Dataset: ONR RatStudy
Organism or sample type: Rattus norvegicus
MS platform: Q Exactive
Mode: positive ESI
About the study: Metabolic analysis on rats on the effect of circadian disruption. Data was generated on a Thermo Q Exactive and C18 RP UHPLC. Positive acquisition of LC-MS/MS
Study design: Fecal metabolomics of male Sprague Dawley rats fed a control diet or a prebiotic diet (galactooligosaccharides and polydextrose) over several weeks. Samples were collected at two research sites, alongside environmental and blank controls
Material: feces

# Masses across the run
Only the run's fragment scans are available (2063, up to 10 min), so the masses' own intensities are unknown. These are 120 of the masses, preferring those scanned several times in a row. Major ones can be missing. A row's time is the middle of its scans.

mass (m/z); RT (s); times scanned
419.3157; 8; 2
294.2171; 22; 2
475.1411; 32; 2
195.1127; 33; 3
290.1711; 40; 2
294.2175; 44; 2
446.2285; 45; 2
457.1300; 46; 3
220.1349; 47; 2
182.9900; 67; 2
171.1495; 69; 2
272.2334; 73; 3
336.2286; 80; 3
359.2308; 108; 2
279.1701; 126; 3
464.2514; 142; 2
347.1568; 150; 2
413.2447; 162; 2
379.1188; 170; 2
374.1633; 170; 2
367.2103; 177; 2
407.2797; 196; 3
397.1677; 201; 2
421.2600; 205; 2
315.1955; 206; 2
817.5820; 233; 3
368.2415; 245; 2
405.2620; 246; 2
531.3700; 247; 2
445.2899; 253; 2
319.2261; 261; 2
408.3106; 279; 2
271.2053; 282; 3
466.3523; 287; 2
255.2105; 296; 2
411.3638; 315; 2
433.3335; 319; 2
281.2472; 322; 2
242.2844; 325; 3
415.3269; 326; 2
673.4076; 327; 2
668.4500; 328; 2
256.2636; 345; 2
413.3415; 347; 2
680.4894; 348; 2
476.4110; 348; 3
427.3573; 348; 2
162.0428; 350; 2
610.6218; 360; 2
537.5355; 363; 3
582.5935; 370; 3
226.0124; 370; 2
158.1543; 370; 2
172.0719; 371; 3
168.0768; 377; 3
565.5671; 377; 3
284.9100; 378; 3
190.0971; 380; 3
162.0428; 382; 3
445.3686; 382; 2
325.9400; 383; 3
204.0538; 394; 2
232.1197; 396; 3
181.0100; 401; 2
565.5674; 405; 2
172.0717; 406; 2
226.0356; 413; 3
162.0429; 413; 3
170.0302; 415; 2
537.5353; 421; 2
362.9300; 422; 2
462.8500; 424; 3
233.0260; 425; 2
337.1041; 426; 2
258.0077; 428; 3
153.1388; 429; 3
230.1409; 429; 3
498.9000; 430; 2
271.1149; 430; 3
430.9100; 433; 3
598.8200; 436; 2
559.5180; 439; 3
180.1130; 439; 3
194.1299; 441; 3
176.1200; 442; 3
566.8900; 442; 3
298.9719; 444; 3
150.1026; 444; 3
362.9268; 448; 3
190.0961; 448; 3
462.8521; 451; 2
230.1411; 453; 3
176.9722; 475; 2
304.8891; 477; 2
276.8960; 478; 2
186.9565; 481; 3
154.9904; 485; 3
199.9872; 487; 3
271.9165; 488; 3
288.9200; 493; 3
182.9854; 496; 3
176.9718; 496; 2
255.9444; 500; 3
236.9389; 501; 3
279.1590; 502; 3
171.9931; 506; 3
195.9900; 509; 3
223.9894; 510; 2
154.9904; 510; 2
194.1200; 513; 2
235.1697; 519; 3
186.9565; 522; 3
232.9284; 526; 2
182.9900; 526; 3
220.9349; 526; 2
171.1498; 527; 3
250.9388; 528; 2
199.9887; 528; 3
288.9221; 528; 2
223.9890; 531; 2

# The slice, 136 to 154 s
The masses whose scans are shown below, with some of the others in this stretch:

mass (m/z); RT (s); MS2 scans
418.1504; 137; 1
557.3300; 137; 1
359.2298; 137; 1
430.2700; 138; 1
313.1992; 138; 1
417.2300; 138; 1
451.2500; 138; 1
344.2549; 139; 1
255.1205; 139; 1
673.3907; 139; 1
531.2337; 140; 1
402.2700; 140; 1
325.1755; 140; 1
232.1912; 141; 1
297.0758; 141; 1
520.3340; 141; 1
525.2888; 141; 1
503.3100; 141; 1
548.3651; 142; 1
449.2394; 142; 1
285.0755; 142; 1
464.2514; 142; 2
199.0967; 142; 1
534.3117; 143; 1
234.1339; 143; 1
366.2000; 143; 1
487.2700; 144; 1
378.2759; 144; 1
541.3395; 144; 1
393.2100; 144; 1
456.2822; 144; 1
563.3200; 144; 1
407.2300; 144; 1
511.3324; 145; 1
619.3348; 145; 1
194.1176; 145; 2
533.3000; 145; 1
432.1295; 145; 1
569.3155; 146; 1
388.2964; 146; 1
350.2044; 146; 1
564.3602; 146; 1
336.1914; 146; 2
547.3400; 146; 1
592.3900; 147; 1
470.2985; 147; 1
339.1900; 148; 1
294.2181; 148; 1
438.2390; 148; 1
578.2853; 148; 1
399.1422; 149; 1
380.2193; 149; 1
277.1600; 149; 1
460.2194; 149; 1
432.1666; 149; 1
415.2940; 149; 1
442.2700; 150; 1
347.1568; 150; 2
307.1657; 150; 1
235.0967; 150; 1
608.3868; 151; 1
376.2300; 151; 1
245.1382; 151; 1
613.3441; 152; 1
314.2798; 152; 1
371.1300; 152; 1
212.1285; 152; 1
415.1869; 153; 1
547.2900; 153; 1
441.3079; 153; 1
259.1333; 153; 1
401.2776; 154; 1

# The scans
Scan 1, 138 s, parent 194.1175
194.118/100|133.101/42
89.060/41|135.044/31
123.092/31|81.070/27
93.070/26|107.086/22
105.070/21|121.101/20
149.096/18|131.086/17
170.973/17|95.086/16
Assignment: Likely formula C11H15NO2 ([M+H]+, ion C11H16NO2+).
Peaks:
194.118 C11H16NO2+ precursor
149.096 C10H13O+ loss of CH3NO
135.044 C8H7O2+ loss of C3H9N
133.101 C10H13+ loss of CH3NO2
131.086 C10H11+ loss of CH5NO2
121.101 C9H13+ loss of C2H3NO2
107.086 C8H11+ loss of C3H5NO2
105.070 C8H9+ loss of C3H7NO2
95.086 C7H11+ loss of C4H5NO2
93.070 C7H9+
81.070 C6H9+
Candidates for C11H15NO2 [M+H]+, with the chance of each:
6% 3,4-Methylenedioxy-N-methylamphetamine (MDMA), CNC(C)Cc1ccc2c(c1)OCO2
5% spiro[bicyclo[2.2.1]heptane-2,3'-piperidine]-2',6'-dione, O=C1CCC2(CC3CCC2C3)C(=O)N1
5% 2-oxa-4-azatetracyclo[6.3.1.16,10.01,5]tridecan-3-one, O=C1NC2C3CC4CC(C3)CC2(C4)O1
84% none of these

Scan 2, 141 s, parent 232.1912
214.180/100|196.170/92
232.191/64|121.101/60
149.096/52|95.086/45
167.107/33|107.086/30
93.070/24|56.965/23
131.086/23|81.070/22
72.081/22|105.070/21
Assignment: Likely formula C12H25NO3 ([M+H]+, ion C12H26NO3+).
Peaks:
232.191 C12H26NO3+ precursor
214.180 C12H24NO2+ loss of H2O
196.170 C12H22NO+ loss of 2 H2O
121.101 C9H13+
107.086 C8H11+
105.070 C8H9+
95.086 C7H11+
93.070 C7H9+
81.070 C6H9+
72.081 C4H10N+

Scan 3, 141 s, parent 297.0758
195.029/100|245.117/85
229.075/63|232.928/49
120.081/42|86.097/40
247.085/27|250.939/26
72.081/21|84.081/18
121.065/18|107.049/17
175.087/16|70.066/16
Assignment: By mass alone: 120.081 C8H10N+, 86.097 C5H12N+, 84.081 C5H10N+, 72.081 C4H10N+, 70.066 C4H8N+.

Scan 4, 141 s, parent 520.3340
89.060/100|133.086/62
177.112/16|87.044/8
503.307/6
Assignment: C22H46O12, seen as [M+NH4]+. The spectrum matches undecaethylene glycol, OCCOCCOCCOCCOCCOCCOCCOCCOCCOCCOCCO (MSI level 2).
Peaks:
503.307 C22H47O12+ loss of NH3
177.112 C8H17O4+ from *CCOCCOCCOCCO
133.086 C6H13O3+ from *CCOCCOCCO
89.060 C4H9O2+ from *CCOCCO
87.044 C4H7O2+

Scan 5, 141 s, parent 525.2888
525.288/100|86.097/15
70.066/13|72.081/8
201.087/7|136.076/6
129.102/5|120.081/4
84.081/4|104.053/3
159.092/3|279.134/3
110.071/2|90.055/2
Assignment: Elutes with scan 4, and together they fit one molecule, C22H46O12, as [M+NH4]+ there and [M+Na]+ here. Going by this scan only: By mass alone: 159.092 C10H11N2+, 120.081 C8H10N+, 90.055 C3H8NO2+, 86.097 C5H12N+, 84.081 C5H10N+, 72.081 C4H10N+, 70.066 C4H8N+.

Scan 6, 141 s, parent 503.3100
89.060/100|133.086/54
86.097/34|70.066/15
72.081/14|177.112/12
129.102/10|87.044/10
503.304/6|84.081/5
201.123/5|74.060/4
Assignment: Comes out with scan 4, and together they fit one molecule, C22H46O12, as [M+NH4]+ there and [M+H]+ here. Without that clue: By mass alone: 89.060 C4H9O2+, 87.044 C4H7O2+, 86.097 C5H12N+, 72.081 C4H10N+, 70.066 C4H8N+. Ranked ion formulas (unconfirmed): C28H43N2O6+, score 0.11.

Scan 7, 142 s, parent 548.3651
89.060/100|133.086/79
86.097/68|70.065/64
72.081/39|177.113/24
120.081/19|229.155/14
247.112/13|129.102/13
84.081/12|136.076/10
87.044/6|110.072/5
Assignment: Best ion formula, uncertain: C24H54NO12+.
Peaks:
247.112 C18H15O+
177.113 C8H17O4+
136.076 C8H10NO+
133.086 C6H13O3+
120.081 C8H10N+
89.060 C4H9O2+
87.044 C4H7O2+
86.097 C5H12N+
84.081 C5H10N+
72.081 C4H10N+
70.065 C4H8N+

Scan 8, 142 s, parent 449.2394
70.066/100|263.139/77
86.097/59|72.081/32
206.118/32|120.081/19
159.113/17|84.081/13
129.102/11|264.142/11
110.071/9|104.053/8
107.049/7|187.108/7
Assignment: Likely formula C22H32N4O6 ([M+H]+, ion C22H33N4O6+).
Peaks:
263.139 C14H19N2O3+
206.118 C12H16NO2+
187.108 C8H15N2O3+
159.113 C7H15N2O2+
129.102 C6H13N2O+
120.081 C8H10N+
110.071 C5H8N3+
107.049 C7H7O+
86.097 C5H12N+
84.081 C5H10N+
72.081 C4H10N+
70.066 C4H8N+
Candidates for C22H32N4O6 [M+H]+, with the chance of each:
22% CC(C)C(NC(=O)C(N)CO)C(=O)N1CCCC1C(=O)NC(Cc1ccccc1)C(=O)O (in silico)
78% none of these

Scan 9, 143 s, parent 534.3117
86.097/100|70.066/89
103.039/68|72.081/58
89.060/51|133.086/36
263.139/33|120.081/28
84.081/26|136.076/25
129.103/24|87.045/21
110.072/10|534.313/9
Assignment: Best ion formula, uncertain: C22H48NO13+.
Peaks:
534.313 C22H48NO13+ precursor
133.086 C6H13O3+
103.039 C4H7O3+
89.060 C4H9O2+
87.045 C4H7O2+

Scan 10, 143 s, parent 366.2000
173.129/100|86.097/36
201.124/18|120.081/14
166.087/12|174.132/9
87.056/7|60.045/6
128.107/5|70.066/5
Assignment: [M+H]+ of C18H27N3O5; a weak lead is Ser-Leu-Phe, CC(C)CC(NC(=O)C(N)CO)C(=O)NC(Cc1ccccc1)C(=O)O or something close to it. Likely class: Polypeptides.
Peaks:
201.124 C9H17N2O3+
173.129 C8H17N2O2+
166.087 C9H12NO2+
128.107 C7H14NO+
120.081 C8H10N+
87.056 C3H7N2O+
86.097 C5H12N+
70.066 C4H8N+
60.045 C2H6NO+
Candidates for C18H27N3O5 [M+H]+, with the chance of each:
26% Ser-Leu-Phe, CC(C)CC(NC(=O)C(N)CO)C(=O)NC(Cc1ccccc1)C(=O)O
7% Ser-Ile-Phe, CCC(C)C(NC(=O)C(N)CO)C(=O)NC(Cc1ccccc1)C(=O)O
67% none of these

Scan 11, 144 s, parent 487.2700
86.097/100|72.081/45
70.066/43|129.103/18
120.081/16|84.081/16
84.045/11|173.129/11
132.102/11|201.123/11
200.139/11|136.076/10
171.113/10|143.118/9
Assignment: By mass alone: 120.081 C8H10N+, 86.097 C5H12N+, 84.081 C5H10N+, 84.045 C4H6NO+, 72.081 C4H10N+, 70.066 C4H8N+.

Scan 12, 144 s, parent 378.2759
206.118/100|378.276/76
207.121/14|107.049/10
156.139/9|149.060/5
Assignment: Likely formula C21H35N3O3 ([M+H]+, ion C21H36N3O3+).
Peaks:
378.276 C21H36N3O3+ precursor
206.118 C12H16NO2+
156.139 C9H18NO+
149.060 C9H9O2+
107.049 C7H7O+
Candidates for C21H35N3O3 [M+H]+, with the chance of each:
14% CCCCC(=O)NCCCCNCCCNC(=O)CCc1ccc(O)cc1 (in silico)
86% none of these

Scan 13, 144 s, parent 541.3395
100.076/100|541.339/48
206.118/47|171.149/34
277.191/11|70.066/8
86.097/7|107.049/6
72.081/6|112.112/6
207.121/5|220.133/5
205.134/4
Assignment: Likely formula C30H44N4O5 ([M+H]+, ion C30H45N4O5+). Likely class: Phenols.
Peaks:
541.339 C30H45N4O5+ precursor
277.191 C16H25N2O2+
220.133 C13H18NO2+
206.118 C12H16NO2+
205.134 C12H17N2O+
171.149 C9H19N2O+
112.112 C7H14N+
107.049 C7H7O+
100.076 C5H10NO+
86.097 C5H12N+
72.081 C4H10N+
70.066 C4H8N+
Candidates for C30H44N4O5 [M+H]+, with the chance of each:
20% CC(=O)NCCCNCCCCN(CCCNC(=O)CCc1ccc(O)cc1)C(=O)CCc1ccc(O)cc1 (in silico)
80% none of these

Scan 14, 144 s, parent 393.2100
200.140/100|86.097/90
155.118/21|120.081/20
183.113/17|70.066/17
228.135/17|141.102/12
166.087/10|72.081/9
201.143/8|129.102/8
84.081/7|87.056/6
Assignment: Likely formula C19H28N4O5 ([M+H]+, ion C19H29N4O5+). Likely class: Polypeptides.
Peaks:
228.135 C10H18N3O3+
200.140 C9H18N3O2+
183.113 C9H15N2O2+
166.087 C9H12NO2+
155.118 C8H15N2O+
141.102 C7H13N2O+
129.102 C6H13N2O+
120.081 C8H10N+
87.056 C3H7N2O+
86.097 C5H12N+
84.081 C5H10N+
72.081 C4H10N+
70.066 C4H8N+

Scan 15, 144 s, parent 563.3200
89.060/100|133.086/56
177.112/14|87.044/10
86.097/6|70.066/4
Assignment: Comes out with scan 13, and the two masses fit one molecule, C30H44N4O5, as [M+H]+ there and [M+Na]+ here. That would make the ion C30H44N4NaO5+.
Peaks:
87.044 C4H7O2+
86.097 C5H12N+
70.066 C4H8N+

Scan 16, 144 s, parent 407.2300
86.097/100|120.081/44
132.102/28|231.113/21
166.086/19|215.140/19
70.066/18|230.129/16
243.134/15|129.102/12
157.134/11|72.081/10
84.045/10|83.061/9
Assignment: [M+H]+ of C20H30N4O5; a weak lead is Gln-Leu-Phe, CC(C)CC(NC(=O)C(N)CCC(N)=O)C(=O)NC(Cc1ccccc1)C(=O)O or something close to it. Likely class: Polypeptides.
Peaks:
243.134 C11H19N2O4+
231.113 C13H15N2O2+
230.129 C13H16N3O+
215.140 C10H19N2O3+
166.086 C9H12NO2+
157.134 C8H17N2O+
132.102 C6H14NO2+
129.102 C6H13N2O+
120.081 C8H10N+
86.097 C5H12N+
84.045 C4H6NO+
83.061 C4H7N2+
72.081 C4H10N+
70.066 C4H8N+

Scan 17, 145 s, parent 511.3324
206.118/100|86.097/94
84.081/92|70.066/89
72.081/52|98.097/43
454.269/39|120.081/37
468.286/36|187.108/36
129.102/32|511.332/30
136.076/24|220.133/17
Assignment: Likely Ridaifen-B, CCC(=C(c1ccc(OCCN2CCCC2)cc1)c1ccc(OCCN2CCCC2)cc1)c1ccccc1 (C34H42N2O2, [M+H]+).
Peaks:
511.332 C34H43N2O2+ precursor
220.133 C13H18NO2+
206.118 C12H16NO2+
136.076 C8H10NO+
129.102 C6H13N2O+
120.081 C8H10N+
98.097 C6H12N+ from *CCN1CCCC1
86.097 C5H12N+ from *CN1CCCC1
84.081 C5H10N+ from *CN1CCCC1
72.081 C4H10N+ from *N1CCCC1
70.066 C4H8N+ pyrrolinium (proline/pyrrolidine immonium)
Candidates for C34H42N2O2 [M+H]+, with the chance of each:
72% Ridaifen-B, CCC(=C(c1ccc(OCCN2CCCC2)cc1)c1ccc(OCCN2CCCC2)cc1)c1ccccc1
28% none of these

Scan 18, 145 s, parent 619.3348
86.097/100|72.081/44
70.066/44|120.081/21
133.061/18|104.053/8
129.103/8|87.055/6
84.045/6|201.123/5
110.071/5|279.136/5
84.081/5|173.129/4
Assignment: By mass alone: 120.081 C8H10N+, 87.055 C3H7N2O+, 86.097 C5H12N+, 84.045 C4H6NO+, 72.081 C4H10N+, 70.066 C4H8N+.

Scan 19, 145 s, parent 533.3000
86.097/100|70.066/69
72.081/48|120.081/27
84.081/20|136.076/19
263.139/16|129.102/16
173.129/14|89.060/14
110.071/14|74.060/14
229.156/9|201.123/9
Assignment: By mass alone: 120.081 C8H10N+, 89.060 C4H9O2+, 86.097 C5H12N+, 84.081 C5H10N+, 74.060 C3H8NO+, 72.081 C4H10N+, 70.066 C4H8N+.

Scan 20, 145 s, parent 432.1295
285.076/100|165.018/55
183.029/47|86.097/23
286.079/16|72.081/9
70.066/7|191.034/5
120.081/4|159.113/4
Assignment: By mass alone: 86.097 C5H12N+, 72.081 C4H10N+, 70.066 C4H8N+.

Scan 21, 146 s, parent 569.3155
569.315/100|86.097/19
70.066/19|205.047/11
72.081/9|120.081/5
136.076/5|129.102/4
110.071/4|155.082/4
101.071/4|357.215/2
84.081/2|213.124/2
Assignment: By mass alone: 120.081 C8H10N+, 101.071 C4H9N2O+, 86.097 C5H12N+, 84.081 C5H10N+, 72.081 C4H10N+, 70.066 C4H8N+.

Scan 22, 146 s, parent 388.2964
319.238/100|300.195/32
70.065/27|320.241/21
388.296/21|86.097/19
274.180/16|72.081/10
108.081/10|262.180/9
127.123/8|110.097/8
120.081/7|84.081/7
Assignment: Best ion formula, uncertain: C23H38N3O2+.
Peaks:
388.296 C23H38N3O2+ precursor
319.238 C19H31N2O2+ loss of C4H7N
300.195 C19H26NO2+ loss of C4H12N2
274.180 C17H24NO2+
262.180 C16H24NO2+
127.123 C7H15N2+
120.081 C8H10N+
110.097 C7H12N+
108.081 C7H10N+
86.097 C5H12N+
84.081 C5H10N+
72.081 C4H10N+
70.065 C4H8N+

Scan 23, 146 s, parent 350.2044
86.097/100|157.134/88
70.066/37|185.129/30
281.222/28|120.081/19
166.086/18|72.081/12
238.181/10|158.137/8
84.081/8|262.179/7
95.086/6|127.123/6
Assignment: Likely formula C18H27N3O4 ([M+H]+, ion C18H28N3O4+). Likely class: Polypeptides.
Peaks:
262.179 C16H24NO2+ loss of C2H4N2O2
238.181 C14H24NO2+
185.129 C9H17N2O2+
166.086 C9H12NO2+
157.134 C8H17N2O+
127.123 C7H15N2+
120.081 C8H10N+
95.086 C7H11+
86.097 C5H12N+
84.081 C5H10N+
72.081 C4H10N+
70.066 C4H8N+
Candidates for C18H27N3O4 [M+H]+, with the chance of each:
8% Ala-Ile-Phe, CCC(C)C(NC(=O)C(C)N)C(=O)NC(Cc1ccccc1)C(=O)O
5% Leu-Ala-Phe, CC(C)CC(N)C(=O)NC(C)C(=O)NC(Cc1ccccc1)C(=O)O
87% none of these

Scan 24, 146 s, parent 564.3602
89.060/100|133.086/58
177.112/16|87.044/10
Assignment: [M+NH4]+, C24H50O13, OCCOCCOCCOCCOCCOCCOCCOCCOCCOCCOCCOCCO, dodecaethylene glycol [level 2]. Compound class: Organic oxygen compounds / Organooxygen compounds.
Peaks:
177.112 C8H17O4+ from *CCOCCOCCOCCO
133.086 C6H13O3+ from *CCOCCOCCO
89.060 C4H9O2+ from *CCOCCO
87.044 C4H7O2+

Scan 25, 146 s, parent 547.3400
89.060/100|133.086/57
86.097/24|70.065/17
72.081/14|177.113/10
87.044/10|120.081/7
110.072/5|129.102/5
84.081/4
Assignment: By mass alone: 120.081 C8H10N+, 89.060 C4H9O2+, 87.044 C4H7O2+, 86.097 C5H12N+, 72.081 C4H10N+, 70.065 C4H8N+. Ranked ion formulas (unconfirmed): C27H51N2O7S+, score 0.42.

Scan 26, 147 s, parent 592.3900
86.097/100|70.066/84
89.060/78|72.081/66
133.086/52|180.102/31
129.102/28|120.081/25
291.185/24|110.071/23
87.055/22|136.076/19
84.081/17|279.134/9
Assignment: Best ion formula, uncertain: C26H58NO13+. This scan alone may not settle the call.
Peaks:
291.185 C17H25NO3+•
180.102 C10H14NO2+
133.086 C6H13O3+
89.060 C4H9O2+

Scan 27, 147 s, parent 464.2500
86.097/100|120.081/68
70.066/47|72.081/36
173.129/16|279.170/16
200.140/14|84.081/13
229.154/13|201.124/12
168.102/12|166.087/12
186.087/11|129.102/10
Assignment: Best ion formula, uncertain: C22H34N5O6+. The call may need more than this one scan.
Peaks:
279.170 C15H23N2O3+
229.154 C11H21N2O3+
201.124 C9H17N2O3+
200.140 C9H18N3O2+
186.087 C7H12N3O3+
173.129 C8H17N2O2+
168.102 C9H14NO2+
166.087 C9H12NO2+
129.102 C6H13N2O+
120.081 C8H10N+
86.097 C5H12N+
84.081 C5H10N+
72.081 C4H10N+
70.066 C4H8N+
Candidates for C22H33N5O6 [M+H]+, with the chance of each:
39% NCC(=O)N1CCCC1C(=O)N1CCCC1C(=O)N1CCCC1C(=O)N1CCCC1C(=O)O
61% none of these

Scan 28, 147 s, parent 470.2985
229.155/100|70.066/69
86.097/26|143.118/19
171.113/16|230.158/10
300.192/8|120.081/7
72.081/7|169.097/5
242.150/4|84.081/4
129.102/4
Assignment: Likely formula C22H39N5O6 ([M+H]+, ion C22H40N5O6+). Likely class: Polypeptides.
Peaks:
300.192 C14H26N3O4+
242.150 C11H20N3O3+
229.155 C11H21N2O3+
171.113 C8H15N2O2+
169.097 C8H13N2O2+
143.118 C7H15N2O+
129.102 C6H13N2O+
120.081 C8H10N+
86.097 C5H12N+
84.081 C5H10N+
72.081 C4H10N+
70.066 C4H8N+

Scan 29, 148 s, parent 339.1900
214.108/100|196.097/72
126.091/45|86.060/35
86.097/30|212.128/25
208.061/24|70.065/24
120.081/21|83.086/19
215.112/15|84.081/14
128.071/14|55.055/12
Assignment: Ranked ion formulas (unconfirmed): C17H27N2O5+, score 0.71. Assuming C17H27N2O5+: fragments: 214.108 C10H16NO4+, 212.128 C11H18NO3+, 208.061 C10H10NO4+, 196.097 C10H14NO3+, 128.071 C6H10NO2+, 126.091 C7H12NO+, 120.081 C8H10N+, 86.097 C5H12N+, 86.060 C4H8NO+, 84.081 C5H10N+, 83.086 C6H11+, 70.065 C4H8N+, 55.055 C4H7+.

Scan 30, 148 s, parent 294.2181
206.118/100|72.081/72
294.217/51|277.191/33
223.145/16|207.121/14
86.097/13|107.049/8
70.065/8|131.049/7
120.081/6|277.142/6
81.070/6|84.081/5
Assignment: Composition C16H28N3O2+; not identified further.
Peaks:
294.217 C16H28N3O2+ precursor
277.191 C16H25N2O2+ loss of NH3
223.145 C12H19N2O2+ loss of C4H9N
206.118 C12H16NO2+ loss of C4H12N2
131.049 C9H7O+
120.081 C8H10N+
107.049 C7H7O+
86.097 C5H12N+
84.081 C5H10N+
81.070 C6H9+
72.081 C4H10N+
70.065 C4H8N+

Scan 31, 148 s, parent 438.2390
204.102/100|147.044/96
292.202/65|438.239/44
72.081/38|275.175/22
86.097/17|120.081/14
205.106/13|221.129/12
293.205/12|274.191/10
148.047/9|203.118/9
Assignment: C25H31N3O4, [M+H]+: Dicoumaroyl Spermidine or an isomer (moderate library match). O=C(C=Cc1ccc(O)cc1)NCCCCNCCCNC(=O)C=Cc1ccc(O)cc1. Compound class: Benzenoids > Benzene and substituted derivatives.
Peaks:
438.239 C25H32N3O4+ precursor
292.202 C16H26N3O2+
275.175 C16H23N2O2+
274.191 C16H24N3O+
221.129 C12H17N2O2+
204.102 C12H14NO2+
203.118 C12H15N2O+
147.044 C9H7O2+
72.081 C4H10N+

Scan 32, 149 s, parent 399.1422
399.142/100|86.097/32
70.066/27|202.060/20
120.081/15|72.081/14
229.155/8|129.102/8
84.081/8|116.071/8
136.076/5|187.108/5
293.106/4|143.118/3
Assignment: By mass alone: 120.081 C8H10N+, 116.071 C5H10NO2+, 86.097 C5H12N+, 84.081 C5H10N+, 72.081 C4H10N+, 70.066 C4H8N+.

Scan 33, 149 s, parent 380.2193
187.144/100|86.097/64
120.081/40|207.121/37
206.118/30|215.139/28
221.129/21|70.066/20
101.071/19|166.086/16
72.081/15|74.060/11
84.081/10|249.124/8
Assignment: [M+H]+ of C19H29N3O5; a weak lead is Thr-Ile-Phe, CCC(C)C(NC(=O)C(N)C(C)O)C(=O)NC(Cc1ccccc1)C(=O)O or something close to it. Likely class: Polypeptides.
Peaks:
249.124 C13H17N2O3+
221.129 C12H17N2O2+
215.139 C10H19N2O3+
206.118 C12H16NO2+
187.144 C9H19N2O2+
166.086 C9H12NO2+
120.081 C8H10N+
101.071 C4H9N2O+
86.097 C5H12N+
84.081 C5H10N+
74.060 C3H8NO+
72.081 C4H10N+
70.066 C4H8N+
Candidates for C19H29N3O5 [M+H]+, with the chance of each:
44% Thr-Ile-Phe, CCC(C)C(NC(=O)C(N)C(C)O)C(=O)NC(Cc1ccccc1)C(=O)O
7% Thr-Leu-Phe, CC(C)CC(NC(=O)C(N)C(C)O)C(=O)NC(Cc1ccccc1)C(=O)O
49% none of these

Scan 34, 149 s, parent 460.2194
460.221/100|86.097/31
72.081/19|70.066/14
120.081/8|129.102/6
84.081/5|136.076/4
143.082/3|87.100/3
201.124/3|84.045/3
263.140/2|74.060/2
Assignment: Appears at about the same time as scan 31, and together they fit one molecule, C25H31N3O4, as [M+H]+ there and [M+Na]+ here. That would make the ion C25H31N3NaO4+.
Peaks:
460.221 C25H31N3NaO4+ precursor
143.082 C6H11N2O2+
136.076 C8H10NO+
129.102 C6H13N2O+
120.081 C8H10N+
86.097 C5H12N+
84.081 C5H10N+
84.045 C4H6NO+
74.060 C3H8NO+
72.081 C4H10N+
70.066 C4H8N+
Candidates for C25H31N3O4 [M+Na]+, with the chance of each:
10% Dicoumaroyl Spermidine, O=C(C=Cc1ccc(O)cc1)NCCCCNCCCNC(=O)C=Cc1ccc(O)cc1
9% O=C1CC(c2ccc(O)cc2)NCCCN(C(=O)C=Cc2ccc(O)cc2)CCCCN1
6% Lunarine, O=C1CCC23C=CC(=O)NCCCCNCCCNC(=O)C=Cc4ccc(c2c4)OC3C1
75% none of these

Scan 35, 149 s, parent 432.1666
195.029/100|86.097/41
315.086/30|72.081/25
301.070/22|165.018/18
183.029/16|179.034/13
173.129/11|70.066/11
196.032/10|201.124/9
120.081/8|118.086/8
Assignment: Best ion formula, uncertain: C22H26NO8+.
Peaks:
315.086 C17H15O6+
301.070 C16H13O6+
195.029 C9H7O5+
183.029 C8H7O5+
179.034 C9H7O4+
165.018 C8H5O4+
120.081 C8H10N+
118.086 C5H12NO2+
86.097 C5H12N+
72.081 C4H10N+
70.066 C4H8N+

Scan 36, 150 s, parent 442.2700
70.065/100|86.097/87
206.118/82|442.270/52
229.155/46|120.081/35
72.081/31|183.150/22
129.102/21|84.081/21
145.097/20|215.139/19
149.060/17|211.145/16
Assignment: By mass alone: 145.097 C6H13N2O2+, 120.081 C8H10N+, 86.097 C5H12N+, 84.081 C5H10N+, 72.081 C4H10N+, 70.065 C4H8N+. Ranked ion formulas (unconfirmed): C25H36N3O4+, score 0.24.

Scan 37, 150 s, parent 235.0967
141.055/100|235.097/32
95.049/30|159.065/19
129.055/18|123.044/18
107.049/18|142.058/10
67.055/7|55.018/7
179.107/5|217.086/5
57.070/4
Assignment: Composition C13H15O4+; not identified further.
Peaks:
235.097 C13H15O4+ precursor
217.086 C13H13O3+ loss of H2O
179.107 C11H15O2+ loss of C2O2
159.065 C7H11O4+ loss of C6H4
141.055 C7H9O3+ loss of C6H6O
129.055 C6H9O3+
123.044 C7H7O2+
107.049 C7H7O+
95.049 C6H7O+
67.055 C5H7+
57.070 C4H9+
55.018 C3H3O+

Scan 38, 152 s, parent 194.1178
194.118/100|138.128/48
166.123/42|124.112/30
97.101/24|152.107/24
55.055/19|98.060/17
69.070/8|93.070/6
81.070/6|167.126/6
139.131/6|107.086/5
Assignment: Composition C11H16NO2+; not identified further.
Peaks:
194.118 C11H16NO2+ precursor
166.123 C10H16NO+ loss of CO
152.107 C9H14NO+ loss of C2H2O
138.128 C9H16N+ loss of C2O2
124.112 C8H14N+ loss of C3H2O2
107.086 C8H11+ loss of C3H5NO2
98.060 C5H8NO+ loss of C6H8O
97.101 C7H13+ loss of C4H3NO2
93.070 C7H9+
81.070 C6H9+
69.070 C5H9+
55.055 C4H7+

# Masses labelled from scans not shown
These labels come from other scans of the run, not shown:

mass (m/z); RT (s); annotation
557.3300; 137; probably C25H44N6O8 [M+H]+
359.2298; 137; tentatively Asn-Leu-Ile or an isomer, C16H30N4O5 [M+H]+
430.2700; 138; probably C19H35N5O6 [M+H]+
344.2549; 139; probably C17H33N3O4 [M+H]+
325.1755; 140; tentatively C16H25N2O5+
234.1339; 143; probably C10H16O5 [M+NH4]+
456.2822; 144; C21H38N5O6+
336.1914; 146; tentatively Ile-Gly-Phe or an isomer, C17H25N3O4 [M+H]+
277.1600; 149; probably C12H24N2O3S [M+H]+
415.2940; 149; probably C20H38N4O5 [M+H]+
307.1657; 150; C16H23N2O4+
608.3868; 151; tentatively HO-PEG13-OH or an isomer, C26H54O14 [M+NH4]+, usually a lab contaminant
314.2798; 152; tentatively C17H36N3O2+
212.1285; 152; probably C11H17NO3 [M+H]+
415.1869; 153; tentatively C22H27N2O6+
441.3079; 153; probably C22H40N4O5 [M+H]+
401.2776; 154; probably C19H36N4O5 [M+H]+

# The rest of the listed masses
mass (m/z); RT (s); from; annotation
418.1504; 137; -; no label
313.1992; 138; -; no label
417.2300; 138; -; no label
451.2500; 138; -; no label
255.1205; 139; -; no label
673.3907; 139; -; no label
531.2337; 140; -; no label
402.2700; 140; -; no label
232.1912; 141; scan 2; probably C12H25NO3 [M+H]+
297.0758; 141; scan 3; no label
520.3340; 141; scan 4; putatively undecaethylene glycol, C22H46O12 [M+NH4]+, usually a lab contaminant
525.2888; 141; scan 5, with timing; probably [M+Na]+ of the molecule that gives 520.3340 (putatively undecaethylene glycol), usually a lab contaminant
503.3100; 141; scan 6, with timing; probably [M+H]+ of the molecule that gives 520.3340 (putatively undecaethylene glycol), usually a lab contaminant
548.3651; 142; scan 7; tentatively C24H54NO12+
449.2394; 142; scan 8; probably C22H32N4O6 [M+H]+
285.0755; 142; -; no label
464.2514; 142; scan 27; tentatively C22H34N5O6+
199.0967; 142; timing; probably [M+H-H2O]+ of the molecule that gives 234.1339 (C10H16O5)
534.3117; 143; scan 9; tentatively C22H48NO13+
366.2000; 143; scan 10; tentatively Ser-Leu-Phe or an isomer, C18H27N3O5 [M+H]+
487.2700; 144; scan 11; no label
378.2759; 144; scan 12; probably C21H35N3O3 [M+H]+
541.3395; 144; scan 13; probably C30H44N4O5 [M+H]+
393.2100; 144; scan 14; probably C19H28N4O5 [M+H]+
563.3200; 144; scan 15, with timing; probably [M+Na]+ of the molecule that gives 541.3395 (C30H44N4O5)
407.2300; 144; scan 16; tentatively Gln-Leu-Phe or an isomer, C20H30N4O5 [M+H]+
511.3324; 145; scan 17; likely Ridaifen-B, C34H42N2O2 [M+H]+
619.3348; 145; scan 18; no label
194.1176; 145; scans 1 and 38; probably C11H15NO2 [M+H]+
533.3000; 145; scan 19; no label
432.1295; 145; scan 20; no label
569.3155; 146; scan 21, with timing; probably [M+Na]+ of the molecule that gives 564.3602 (putatively dodecaethylene glycol), usually a lab contaminant
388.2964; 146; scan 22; tentatively C23H38N3O2+
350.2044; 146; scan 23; probably C18H27N3O4 [M+H]+
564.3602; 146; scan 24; putatively dodecaethylene glycol, C24H50O13 [M+NH4]+, usually a lab contaminant
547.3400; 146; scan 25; no label
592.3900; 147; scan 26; tentatively C26H58NO13+
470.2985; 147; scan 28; probably C22H39N5O6 [M+H]+
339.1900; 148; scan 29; no label
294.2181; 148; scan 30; C16H28N3O2+
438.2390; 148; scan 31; tentatively Dicoumaroyl Spermidine or an isomer, C25H31N3O4 [M+H]+
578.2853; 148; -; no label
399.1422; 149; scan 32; no label
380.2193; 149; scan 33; tentatively Thr-Ile-Phe or an isomer, C19H29N3O5 [M+H]+
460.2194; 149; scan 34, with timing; probably [M+Na]+ of the molecule that gives 438.2390 (tentatively Dicoumaroyl Spermidine or an isomer)
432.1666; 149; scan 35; tentatively C22H26NO8+
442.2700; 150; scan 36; no label
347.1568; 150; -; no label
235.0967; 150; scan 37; C13H15O4+
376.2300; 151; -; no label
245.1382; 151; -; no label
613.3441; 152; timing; probably [M+Na]+ of the molecule that gives 608.3868 (tentatively HO-PEG13-OH or an isomer), usually a lab contaminant
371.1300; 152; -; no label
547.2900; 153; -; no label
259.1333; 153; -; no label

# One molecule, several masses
- At 141 s, 3 masses probably come from one molecule, putatively undecaethylene glycol (C22H46O12), usually a lab contaminant: 520.3340 [M+NH4]+, 503.3100 [M+H]+ and 525.2888 [M+Na]+.
- At 143 s, 2 masses probably come from one molecule, C10H16O5: 234.1339 [M+NH4]+ and 199.0967 [M+H-H2O]+.
- At 144 s, 2 masses probably come from one molecule, C30H44N4O5: 541.3395 [M+H]+ and 563.3200 [M+Na]+.
- At 146 s, 2 masses probably come from one molecule, putatively dodecaethylene glycol (C24H50O13), usually a lab contaminant: 564.3602 [M+NH4]+ and 569.3155 [M+Na]+.
- At 148 s, 2 masses probably come from one molecule, tentatively Dicoumaroyl Spermidine or an isomer (C25H31N3O4): 438.2390 [M+H]+ and 460.2194 [M+Na]+.
- At 151 s, 2 masses probably come from one molecule, tentatively HO-PEG13-OH or an isomer (C26H54O14), usually a lab contaminant: 608.3868 [M+NH4]+ and 613.3441 [M+Na]+.